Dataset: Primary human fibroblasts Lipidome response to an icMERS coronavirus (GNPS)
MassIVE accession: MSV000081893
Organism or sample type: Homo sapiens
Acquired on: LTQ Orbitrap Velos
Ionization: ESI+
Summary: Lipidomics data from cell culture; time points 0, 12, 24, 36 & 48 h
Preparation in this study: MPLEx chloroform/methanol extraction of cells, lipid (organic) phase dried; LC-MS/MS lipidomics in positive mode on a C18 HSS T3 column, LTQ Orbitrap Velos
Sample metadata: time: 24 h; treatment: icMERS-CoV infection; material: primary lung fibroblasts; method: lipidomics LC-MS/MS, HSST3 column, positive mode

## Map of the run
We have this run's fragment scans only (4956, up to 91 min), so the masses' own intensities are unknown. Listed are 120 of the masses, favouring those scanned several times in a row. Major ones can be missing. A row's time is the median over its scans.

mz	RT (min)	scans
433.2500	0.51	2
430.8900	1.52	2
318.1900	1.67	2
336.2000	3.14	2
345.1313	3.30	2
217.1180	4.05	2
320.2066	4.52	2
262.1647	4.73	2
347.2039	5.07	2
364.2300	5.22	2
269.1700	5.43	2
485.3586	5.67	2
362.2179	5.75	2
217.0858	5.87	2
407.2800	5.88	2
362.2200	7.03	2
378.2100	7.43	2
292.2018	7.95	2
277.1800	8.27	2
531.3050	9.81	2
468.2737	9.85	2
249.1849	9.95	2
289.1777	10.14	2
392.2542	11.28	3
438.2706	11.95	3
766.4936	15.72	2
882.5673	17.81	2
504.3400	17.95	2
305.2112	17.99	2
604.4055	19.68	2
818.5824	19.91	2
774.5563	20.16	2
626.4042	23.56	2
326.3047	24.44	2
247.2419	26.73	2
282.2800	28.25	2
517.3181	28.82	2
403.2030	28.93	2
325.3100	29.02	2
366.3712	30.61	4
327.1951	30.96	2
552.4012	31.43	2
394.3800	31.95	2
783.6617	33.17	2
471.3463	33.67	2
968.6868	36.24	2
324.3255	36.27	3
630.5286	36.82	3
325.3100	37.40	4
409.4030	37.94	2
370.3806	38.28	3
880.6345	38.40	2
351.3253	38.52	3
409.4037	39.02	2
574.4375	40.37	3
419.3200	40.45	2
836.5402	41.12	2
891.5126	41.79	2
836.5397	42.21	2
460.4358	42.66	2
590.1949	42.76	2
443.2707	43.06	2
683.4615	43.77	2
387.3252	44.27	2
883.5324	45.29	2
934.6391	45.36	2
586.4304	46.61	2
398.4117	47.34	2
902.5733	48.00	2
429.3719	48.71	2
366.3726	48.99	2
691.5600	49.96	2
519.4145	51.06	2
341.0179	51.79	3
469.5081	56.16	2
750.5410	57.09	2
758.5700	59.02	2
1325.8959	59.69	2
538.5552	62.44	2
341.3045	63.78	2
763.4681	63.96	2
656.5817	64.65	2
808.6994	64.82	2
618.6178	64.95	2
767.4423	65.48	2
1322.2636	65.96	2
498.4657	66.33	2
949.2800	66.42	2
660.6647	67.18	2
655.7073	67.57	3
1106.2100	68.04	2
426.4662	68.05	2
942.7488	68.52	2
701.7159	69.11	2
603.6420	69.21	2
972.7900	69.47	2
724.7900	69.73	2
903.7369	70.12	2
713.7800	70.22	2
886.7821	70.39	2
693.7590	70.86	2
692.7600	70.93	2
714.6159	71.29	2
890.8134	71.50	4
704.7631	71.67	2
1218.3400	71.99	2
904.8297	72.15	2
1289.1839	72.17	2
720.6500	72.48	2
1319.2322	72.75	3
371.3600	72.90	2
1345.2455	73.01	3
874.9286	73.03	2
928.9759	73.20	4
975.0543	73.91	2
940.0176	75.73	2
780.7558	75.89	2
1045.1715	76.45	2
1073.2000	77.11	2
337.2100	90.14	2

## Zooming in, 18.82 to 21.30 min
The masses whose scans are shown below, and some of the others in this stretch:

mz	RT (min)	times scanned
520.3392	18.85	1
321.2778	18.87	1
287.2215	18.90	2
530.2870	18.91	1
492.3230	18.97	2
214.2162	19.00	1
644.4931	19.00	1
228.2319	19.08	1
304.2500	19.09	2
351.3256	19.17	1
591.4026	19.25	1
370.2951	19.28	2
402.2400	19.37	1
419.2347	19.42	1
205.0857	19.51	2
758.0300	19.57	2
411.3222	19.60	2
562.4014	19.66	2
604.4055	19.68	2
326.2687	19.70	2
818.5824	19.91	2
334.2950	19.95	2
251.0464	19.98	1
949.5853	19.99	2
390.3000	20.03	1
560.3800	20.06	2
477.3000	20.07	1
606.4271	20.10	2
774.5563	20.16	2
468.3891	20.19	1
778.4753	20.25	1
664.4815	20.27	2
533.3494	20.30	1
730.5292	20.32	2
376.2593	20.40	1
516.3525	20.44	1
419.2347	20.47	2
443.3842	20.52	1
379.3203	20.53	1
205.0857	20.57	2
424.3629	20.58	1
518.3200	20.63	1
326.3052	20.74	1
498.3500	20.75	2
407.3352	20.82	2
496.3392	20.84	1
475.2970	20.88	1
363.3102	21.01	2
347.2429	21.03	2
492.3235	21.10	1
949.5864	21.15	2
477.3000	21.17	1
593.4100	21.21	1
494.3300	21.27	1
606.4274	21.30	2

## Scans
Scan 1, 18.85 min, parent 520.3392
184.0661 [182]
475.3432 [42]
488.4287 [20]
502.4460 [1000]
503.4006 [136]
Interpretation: Ion formula C26H51NO7P+; adduct and structure open. This scan alone may not settle the call. Much of the strong signal is not assigned to this ion.

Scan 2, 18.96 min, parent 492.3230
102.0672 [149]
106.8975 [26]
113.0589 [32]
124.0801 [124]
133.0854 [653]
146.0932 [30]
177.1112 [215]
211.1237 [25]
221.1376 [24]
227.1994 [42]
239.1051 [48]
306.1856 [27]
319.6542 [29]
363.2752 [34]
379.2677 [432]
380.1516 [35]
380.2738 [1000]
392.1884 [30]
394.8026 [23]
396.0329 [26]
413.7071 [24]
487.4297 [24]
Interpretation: Ion formula probably C28H47NO4P+. Another ion of the same compound would help confirm this.

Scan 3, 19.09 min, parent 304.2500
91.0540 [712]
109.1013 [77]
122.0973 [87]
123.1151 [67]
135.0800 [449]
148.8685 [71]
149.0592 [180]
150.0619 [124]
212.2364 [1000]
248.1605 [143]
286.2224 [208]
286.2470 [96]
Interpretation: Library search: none. No formula scored well. Small ions: 91.0540 C7H7+. Possible markers: 91.0540 (benzyl or tropylium).

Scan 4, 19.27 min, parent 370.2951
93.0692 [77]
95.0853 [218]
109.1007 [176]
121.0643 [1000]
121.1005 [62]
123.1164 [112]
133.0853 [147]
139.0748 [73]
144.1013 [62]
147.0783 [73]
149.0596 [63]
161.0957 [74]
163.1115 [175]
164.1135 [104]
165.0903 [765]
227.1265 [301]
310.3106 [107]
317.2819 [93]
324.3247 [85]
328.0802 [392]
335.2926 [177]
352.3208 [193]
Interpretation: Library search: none. No formula scored well. Small ions: 123.1164 C9H15+, 121.1005 C9H13+, 109.1007 C8H13+, 95.0853 C7H11+, 93.0692 C7H9+.

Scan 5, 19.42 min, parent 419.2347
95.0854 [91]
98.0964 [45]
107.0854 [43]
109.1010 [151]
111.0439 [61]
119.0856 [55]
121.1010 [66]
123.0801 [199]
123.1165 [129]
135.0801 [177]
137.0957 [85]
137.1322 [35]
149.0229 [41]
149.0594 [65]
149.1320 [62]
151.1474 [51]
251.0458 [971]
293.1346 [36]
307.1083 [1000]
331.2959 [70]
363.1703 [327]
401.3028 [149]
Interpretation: Likely formula C24H35O4P ([M+H]+, ion C24H36O4P+).
Peak formulas, by exact mass: 95.0854 = C7H11+; 107.0854 = C8H11+; 109.1010 = C8H13+; 119.0856 = C9H11+; 121.1010 = C9H13+; 123.0801 = C8H11O+; 123.1165 = C9H15+; 135.0801 = C9H11O+; 137.0957 = C9H13O+; 149.1320 = C11H17+; 151.1474 = C11H19+; 251.0458 = C12H12O4P+; 307.1083 = C16H20O4P+; 363.1703 = C20H28O4P+ loss of C4H8

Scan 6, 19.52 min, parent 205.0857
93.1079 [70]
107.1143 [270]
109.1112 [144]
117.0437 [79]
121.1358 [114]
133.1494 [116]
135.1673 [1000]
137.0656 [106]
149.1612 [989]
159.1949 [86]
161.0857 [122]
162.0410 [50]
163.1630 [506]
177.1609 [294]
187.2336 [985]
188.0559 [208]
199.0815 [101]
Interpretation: Ion formula C12H13O3+; adduct and structure open. This scan alone may not settle the call. Much of the strong signal is not assigned to this ion.

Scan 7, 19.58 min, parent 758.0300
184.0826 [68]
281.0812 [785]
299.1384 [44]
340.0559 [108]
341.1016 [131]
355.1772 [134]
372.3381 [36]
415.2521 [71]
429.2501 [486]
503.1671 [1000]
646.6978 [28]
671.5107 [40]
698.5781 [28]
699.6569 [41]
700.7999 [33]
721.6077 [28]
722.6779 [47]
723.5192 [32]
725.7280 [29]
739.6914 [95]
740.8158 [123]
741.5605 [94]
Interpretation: Reads as siloxane background ion. This scan alone may not settle the call.

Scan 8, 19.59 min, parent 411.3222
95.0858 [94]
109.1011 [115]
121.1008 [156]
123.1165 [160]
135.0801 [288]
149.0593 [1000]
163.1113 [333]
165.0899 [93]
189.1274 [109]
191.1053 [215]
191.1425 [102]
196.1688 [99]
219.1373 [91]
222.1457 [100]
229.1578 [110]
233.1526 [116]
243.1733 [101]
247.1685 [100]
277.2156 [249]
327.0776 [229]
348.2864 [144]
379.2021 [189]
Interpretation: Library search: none. Candidate ion formulas, none certain: C26H44NaO2+ 0.18. Small ions: 123.1165 C9H15+, 121.1008 C9H13+, 109.1011 C8H13+, 95.0858 C7H11+.

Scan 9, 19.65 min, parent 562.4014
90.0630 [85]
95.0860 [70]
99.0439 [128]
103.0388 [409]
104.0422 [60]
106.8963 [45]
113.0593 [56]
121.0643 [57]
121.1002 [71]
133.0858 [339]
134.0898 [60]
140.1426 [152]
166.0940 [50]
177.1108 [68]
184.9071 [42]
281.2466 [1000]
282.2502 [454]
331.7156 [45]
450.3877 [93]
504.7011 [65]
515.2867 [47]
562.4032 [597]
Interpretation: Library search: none. No formula scored well. Small ions: 140.1426 C9H18N+, 133.0858 C6H13O3+, 121.1002 C9H13+, 103.0388 C4H7O3+, 95.0860 C7H11+. Possible markers: 133.0858 (polyethylene glycol unit).

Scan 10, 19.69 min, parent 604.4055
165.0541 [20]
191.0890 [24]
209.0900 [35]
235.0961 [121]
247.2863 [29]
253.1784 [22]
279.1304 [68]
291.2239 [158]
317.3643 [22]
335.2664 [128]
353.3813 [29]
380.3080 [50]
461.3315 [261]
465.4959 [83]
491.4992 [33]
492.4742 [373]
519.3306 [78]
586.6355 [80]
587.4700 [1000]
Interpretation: Ion formula probably C31H58NO10+. This scan alone may not settle the call. Much of the strong signal is not assigned to this ion.

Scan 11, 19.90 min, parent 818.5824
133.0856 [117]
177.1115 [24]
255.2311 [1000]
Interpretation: Tentatively CCCCCCCCCCCCCC(=O)OCCOCCOCCOCCOCCOCCOCCOCCOCCOCCOCCOCCOCCO or a related isomer (C40H80O15, [M+NH4]+).
Peak formulas, by exact mass: 133.0856 = C6H13O3+; 255.2311 = C16H31O2+
Ranked candidates for C40H80O15 [M+NH4]+: CCCCCCCCCCCCCC(=O)OCCOCCOCCOCCOCCOCCOCCOCCOCCOCCOCCOCCOCCO 45%; not listed 55%

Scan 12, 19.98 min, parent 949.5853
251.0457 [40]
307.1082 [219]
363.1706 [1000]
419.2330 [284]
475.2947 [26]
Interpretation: Ion formula probably C56H87O8P2+.

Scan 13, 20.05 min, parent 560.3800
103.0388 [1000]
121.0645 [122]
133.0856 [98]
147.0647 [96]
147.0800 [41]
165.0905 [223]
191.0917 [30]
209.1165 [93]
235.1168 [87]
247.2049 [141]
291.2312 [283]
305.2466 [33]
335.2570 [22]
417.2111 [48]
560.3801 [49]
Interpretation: Tentatively CCCCCCCCCc1ccc(OCCOCCOCCOCCOCCOCCOCC(=O)O)cc1 or a related isomer (C29H50O9, [M+NH4]+).
Peak formulas, by exact mass: 103.0388 = C4H7O3+; 121.0645 = C8H9O+; 133.0856 = C6H13O3+; 147.0647 = C6H11O4+; 147.0800 = C10H11O+; 165.0905 = C10H13O2+; 209.1165 = C12H17O3+; 235.1168 = C10H19O6+; 247.2049 = C17H27O+; 291.2312 = C19H31O2+; 417.2111 = C20H33O9+; 560.3801 = C29H54NO9+ precursor
Ranked candidates for C29H50O9 [M+NH4]+: CCCCCCCCCc1ccc(OCCOCCOCCOCCOCCOCCOCC(=O)O)cc1 10%; CCC(C)CCC(CC)c1ccc(OCCOCCOCCOCCOCCOCCOCC(=O)O)cc1 6%; not listed 84%

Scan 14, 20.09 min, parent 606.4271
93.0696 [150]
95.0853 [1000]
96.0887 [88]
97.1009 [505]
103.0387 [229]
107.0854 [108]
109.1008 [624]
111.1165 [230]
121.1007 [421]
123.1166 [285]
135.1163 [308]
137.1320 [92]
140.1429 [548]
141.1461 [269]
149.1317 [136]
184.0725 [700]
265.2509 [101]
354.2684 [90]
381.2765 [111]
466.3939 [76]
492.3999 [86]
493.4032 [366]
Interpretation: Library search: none. Candidate ion formulas, none certain: C35H61NO5P+ 0.13. Small ions: 149.1317 C11H17+, 140.1429 C9H18N+, 137.1320 C10H17+, 135.1163 C10H15+, 123.1166 C9H15+, 121.1007 C9H13+, 111.1165 C8H15+, 109.1008 C8H13+, 107.0854 C8H11+, 103.0387 C4H7O3+, 97.1009 C7H13+, 95.0853 C7H11+, 93.0696 C7H9+.

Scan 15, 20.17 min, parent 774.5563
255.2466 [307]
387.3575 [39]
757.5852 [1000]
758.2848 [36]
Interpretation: Ion formula C38H80NO14+; adduct and structure open. This scan alone may not settle the call. Much of the strong signal is not assigned to this ion.

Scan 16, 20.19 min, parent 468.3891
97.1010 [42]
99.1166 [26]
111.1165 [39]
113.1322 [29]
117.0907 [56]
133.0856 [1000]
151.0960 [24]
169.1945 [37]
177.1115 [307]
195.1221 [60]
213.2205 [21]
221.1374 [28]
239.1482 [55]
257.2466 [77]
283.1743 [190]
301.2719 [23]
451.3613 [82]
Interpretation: Tentatively Hexaethylene glycol monododecyl ether, CCCCCCCCCCCCOCCOCCOCCOCCOCCOCCO or a related isomer (C24H50O7, [M+NH4]+).
Peak formulas, by exact mass: 97.1010 = C7H13+; 117.0907 = C6H13O2+; 195.1221 = C8H19O5+; 239.1482 = C10H23O6+; 257.2466 = C16H33O2+; 283.1743 = C12H27O7+; 451.3613 = C24H51O7+ loss of NH3
Ranked candidates for C24H50O7 [M+NH4]+: Hexaethylene glycol monododecyl ether, CCCCCCCCCCCCOCCOCCOCCOCCOCCOCCO 34%; not listed 66%

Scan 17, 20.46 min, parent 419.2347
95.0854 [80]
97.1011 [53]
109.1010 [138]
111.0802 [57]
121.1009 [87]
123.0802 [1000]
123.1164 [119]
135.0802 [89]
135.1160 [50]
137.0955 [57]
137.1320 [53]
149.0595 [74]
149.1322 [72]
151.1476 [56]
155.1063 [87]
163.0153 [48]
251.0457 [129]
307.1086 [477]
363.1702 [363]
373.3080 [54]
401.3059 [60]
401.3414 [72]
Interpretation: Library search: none. No formula scored well. Small ions: 151.1476 C11H19+, 149.1322 C11H17+, 137.1320 C10H17+, 135.1160 C10H15+, 123.1164 C9H15+, 121.1009 C9H13+, 109.1010 C8H13+, 97.1011 C7H13+, 95.0854 C7H11+.

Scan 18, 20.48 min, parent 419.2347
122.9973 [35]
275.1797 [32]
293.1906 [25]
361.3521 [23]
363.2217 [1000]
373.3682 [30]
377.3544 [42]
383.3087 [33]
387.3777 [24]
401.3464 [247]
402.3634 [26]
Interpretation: Ion formula probably C24H36O4P+. This scan alone may not settle the call. Much of the strong signal is not assigned to this ion.

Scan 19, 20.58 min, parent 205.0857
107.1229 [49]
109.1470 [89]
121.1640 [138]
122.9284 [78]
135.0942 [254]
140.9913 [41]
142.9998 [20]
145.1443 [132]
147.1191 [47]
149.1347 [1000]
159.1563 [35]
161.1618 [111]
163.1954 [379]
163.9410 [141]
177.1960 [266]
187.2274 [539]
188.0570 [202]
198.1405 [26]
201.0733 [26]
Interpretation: Ion formula C12H13O3+; adduct and structure open. This scan alone may not settle the call. Much of the strong signal is not assigned to this ion.

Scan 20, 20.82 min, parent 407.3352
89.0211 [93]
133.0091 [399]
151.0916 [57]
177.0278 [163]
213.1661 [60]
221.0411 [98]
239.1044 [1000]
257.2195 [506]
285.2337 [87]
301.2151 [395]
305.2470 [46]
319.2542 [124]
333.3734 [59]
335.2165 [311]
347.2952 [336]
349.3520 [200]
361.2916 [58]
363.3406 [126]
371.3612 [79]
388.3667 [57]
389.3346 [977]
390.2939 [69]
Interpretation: Ion formula probably C22H47O6+. This scan alone may not settle the call. Much of the strong signal is not assigned to this ion.

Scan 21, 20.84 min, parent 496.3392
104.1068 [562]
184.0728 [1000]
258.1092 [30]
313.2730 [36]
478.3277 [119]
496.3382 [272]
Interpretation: lysophosphatidylcholine; LPC 16:0; C24H50NO7P; [M+H]+.
Peak formulas, by exact mass: 104.1068 = C5H14NO+; 184.0728 = C5H15NO4P+; 478.3277 = C24H49NO6P+ loss of H2O; 496.3382 = C24H51NO7P+ precursor

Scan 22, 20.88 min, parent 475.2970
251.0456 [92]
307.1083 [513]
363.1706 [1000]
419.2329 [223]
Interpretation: Likely formula C28H43O4P ([M+H]+, ion C28H44O4P+).
Peak formulas, by exact mass: 251.0456 = C12H12O4P+; 307.1083 = C16H20O4P+; 363.1706 = C20H28O4P+; 419.2329 = C24H36O4P+ loss of C4H8
Ranked candidates for C28H43O4P [M+H]+: bis(2,4-ditert-butylphenyl) hydrogen phosphate, CC(C)(C)c1ccc(OP(=O)(O)Oc2ccc(C(C)(C)C)cc2C(C)(C)C)c(C(C)(C)C)c1 56%; not listed 44%

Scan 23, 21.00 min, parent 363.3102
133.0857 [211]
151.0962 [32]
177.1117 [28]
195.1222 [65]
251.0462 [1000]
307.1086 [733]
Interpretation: Ion formula probably C20H43O5+. Much of the strong signal is not assigned to this ion.

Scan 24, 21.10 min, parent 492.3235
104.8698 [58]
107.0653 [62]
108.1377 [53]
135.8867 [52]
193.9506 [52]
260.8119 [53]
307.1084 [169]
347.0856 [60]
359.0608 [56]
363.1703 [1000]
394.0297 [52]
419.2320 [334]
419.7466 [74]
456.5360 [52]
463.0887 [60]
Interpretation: Ion formula C28H47NO4P+; adduct and structure open. Another ion of the same compound would help confirm this.
Peak formulas, by exact mass: 307.1084 = C16H20O4P+; 363.1703 = C20H28O4P+; 419.2320 = C24H36O4P+ loss of C4H11N

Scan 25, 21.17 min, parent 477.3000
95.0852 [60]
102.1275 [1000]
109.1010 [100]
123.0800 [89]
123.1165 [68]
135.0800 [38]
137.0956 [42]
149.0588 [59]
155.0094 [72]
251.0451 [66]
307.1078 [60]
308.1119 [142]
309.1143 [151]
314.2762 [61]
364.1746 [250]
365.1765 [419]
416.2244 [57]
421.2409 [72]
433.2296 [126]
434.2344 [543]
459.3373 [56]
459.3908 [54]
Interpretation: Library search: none. No formula scored well. Small ions: 123.1165 C9H15+, 109.1010 C8H13+, 102.1275 C6H16N+, 95.0852 C7H11+.

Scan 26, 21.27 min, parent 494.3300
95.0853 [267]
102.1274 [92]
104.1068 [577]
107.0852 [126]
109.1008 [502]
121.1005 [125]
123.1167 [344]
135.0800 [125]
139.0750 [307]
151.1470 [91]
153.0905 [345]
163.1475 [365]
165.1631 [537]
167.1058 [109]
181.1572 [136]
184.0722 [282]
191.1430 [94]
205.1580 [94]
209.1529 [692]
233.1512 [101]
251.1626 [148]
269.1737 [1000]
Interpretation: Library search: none. Candidate ion formulas, none certain: C28H48NO4S+ 0.44; C24H48NO9+ 0.19. Small ions: 165.1631 C12H21+, 163.1475 C12H19+, 151.1470 C11H19+, 123.1167 C9H15+, 121.1005 C9H13+, 109.1008 C8H13+, 107.0852 C8H11+, 104.1068 C5H14NO+, 102.1274 C6H16N+, 95.0853 C7H11+. Possible markers: 104.1068 (choline).

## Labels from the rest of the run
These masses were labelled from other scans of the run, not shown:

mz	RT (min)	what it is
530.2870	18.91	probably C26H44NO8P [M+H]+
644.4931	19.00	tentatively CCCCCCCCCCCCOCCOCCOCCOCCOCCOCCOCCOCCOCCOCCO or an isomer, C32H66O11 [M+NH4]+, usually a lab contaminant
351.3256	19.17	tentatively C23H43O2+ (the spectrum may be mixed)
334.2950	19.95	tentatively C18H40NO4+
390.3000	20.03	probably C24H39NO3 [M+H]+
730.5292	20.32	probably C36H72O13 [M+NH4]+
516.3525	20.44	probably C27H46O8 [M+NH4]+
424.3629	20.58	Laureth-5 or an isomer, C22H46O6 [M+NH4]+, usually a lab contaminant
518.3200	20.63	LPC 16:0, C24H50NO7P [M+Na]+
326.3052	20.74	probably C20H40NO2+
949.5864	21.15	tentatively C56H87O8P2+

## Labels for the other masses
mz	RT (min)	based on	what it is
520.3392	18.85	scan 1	probably C26H51NO7P+ (the spectrum may be mixed)
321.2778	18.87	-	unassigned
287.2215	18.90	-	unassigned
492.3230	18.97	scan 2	tentatively C28H47NO4P+
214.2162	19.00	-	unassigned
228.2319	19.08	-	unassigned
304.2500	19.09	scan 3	unassigned
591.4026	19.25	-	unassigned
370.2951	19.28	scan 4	unassigned
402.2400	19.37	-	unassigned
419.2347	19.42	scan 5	probably C24H35O4P [M+H]+
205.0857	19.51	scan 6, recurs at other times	probably C12H13O3+ (the spectrum may be mixed) (perhaps background, or a peak's tail)
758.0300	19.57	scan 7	probably a siloxane background ion
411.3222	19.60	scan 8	unassigned
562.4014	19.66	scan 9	unassigned
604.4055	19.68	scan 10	tentatively C31H58NO10+ (the spectrum may be mixed)
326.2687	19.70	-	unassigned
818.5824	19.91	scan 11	tentatively CCCCCCCCCCCCCC(=O)OCCOCCOCCOCCOCCOCCOCCOCCOCCOCCOCCOCCOCCO or an isomer, C40H80O15 [M+NH4]+, usually a lab contaminant
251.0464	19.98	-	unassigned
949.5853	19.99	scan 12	tentatively C56H87O8P2+
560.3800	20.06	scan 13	tentatively CCCCCCCCCc1ccc(OCCOCCOCCOCCOCCOCCOCC(=O)O)cc1 or an isomer, C29H50O9 [M+NH4]+, usually a lab contaminant
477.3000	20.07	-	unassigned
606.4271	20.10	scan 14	unassigned
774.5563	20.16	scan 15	probably C38H80NO14+ (the spectrum may be mixed)
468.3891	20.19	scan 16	tentatively Hexaethylene glycol monododecyl ether or an isomer, C24H50O7 [M+NH4]+, usually a lab contaminant
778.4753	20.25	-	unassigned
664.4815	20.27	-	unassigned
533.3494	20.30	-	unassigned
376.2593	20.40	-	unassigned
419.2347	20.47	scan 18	tentatively C24H36O4P+ (the spectrum may be mixed)
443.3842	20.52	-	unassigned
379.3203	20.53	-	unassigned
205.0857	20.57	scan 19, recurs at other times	probably C12H13O3+ (the spectrum may be mixed) (perhaps background, or a peak's tail)
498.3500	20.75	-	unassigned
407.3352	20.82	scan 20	tentatively C22H47O6+ (the spectrum may be mixed)
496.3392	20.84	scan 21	LPC 16:0, C24H50NO7P [M+H]+
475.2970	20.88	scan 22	probably C28H43O4P [M+H]+
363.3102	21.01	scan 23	tentatively C20H43O5+ (the spectrum may be mixed)
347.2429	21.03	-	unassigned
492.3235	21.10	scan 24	probably C28H47NO4P+
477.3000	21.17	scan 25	unassigned
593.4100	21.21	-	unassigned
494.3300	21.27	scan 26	unassigned
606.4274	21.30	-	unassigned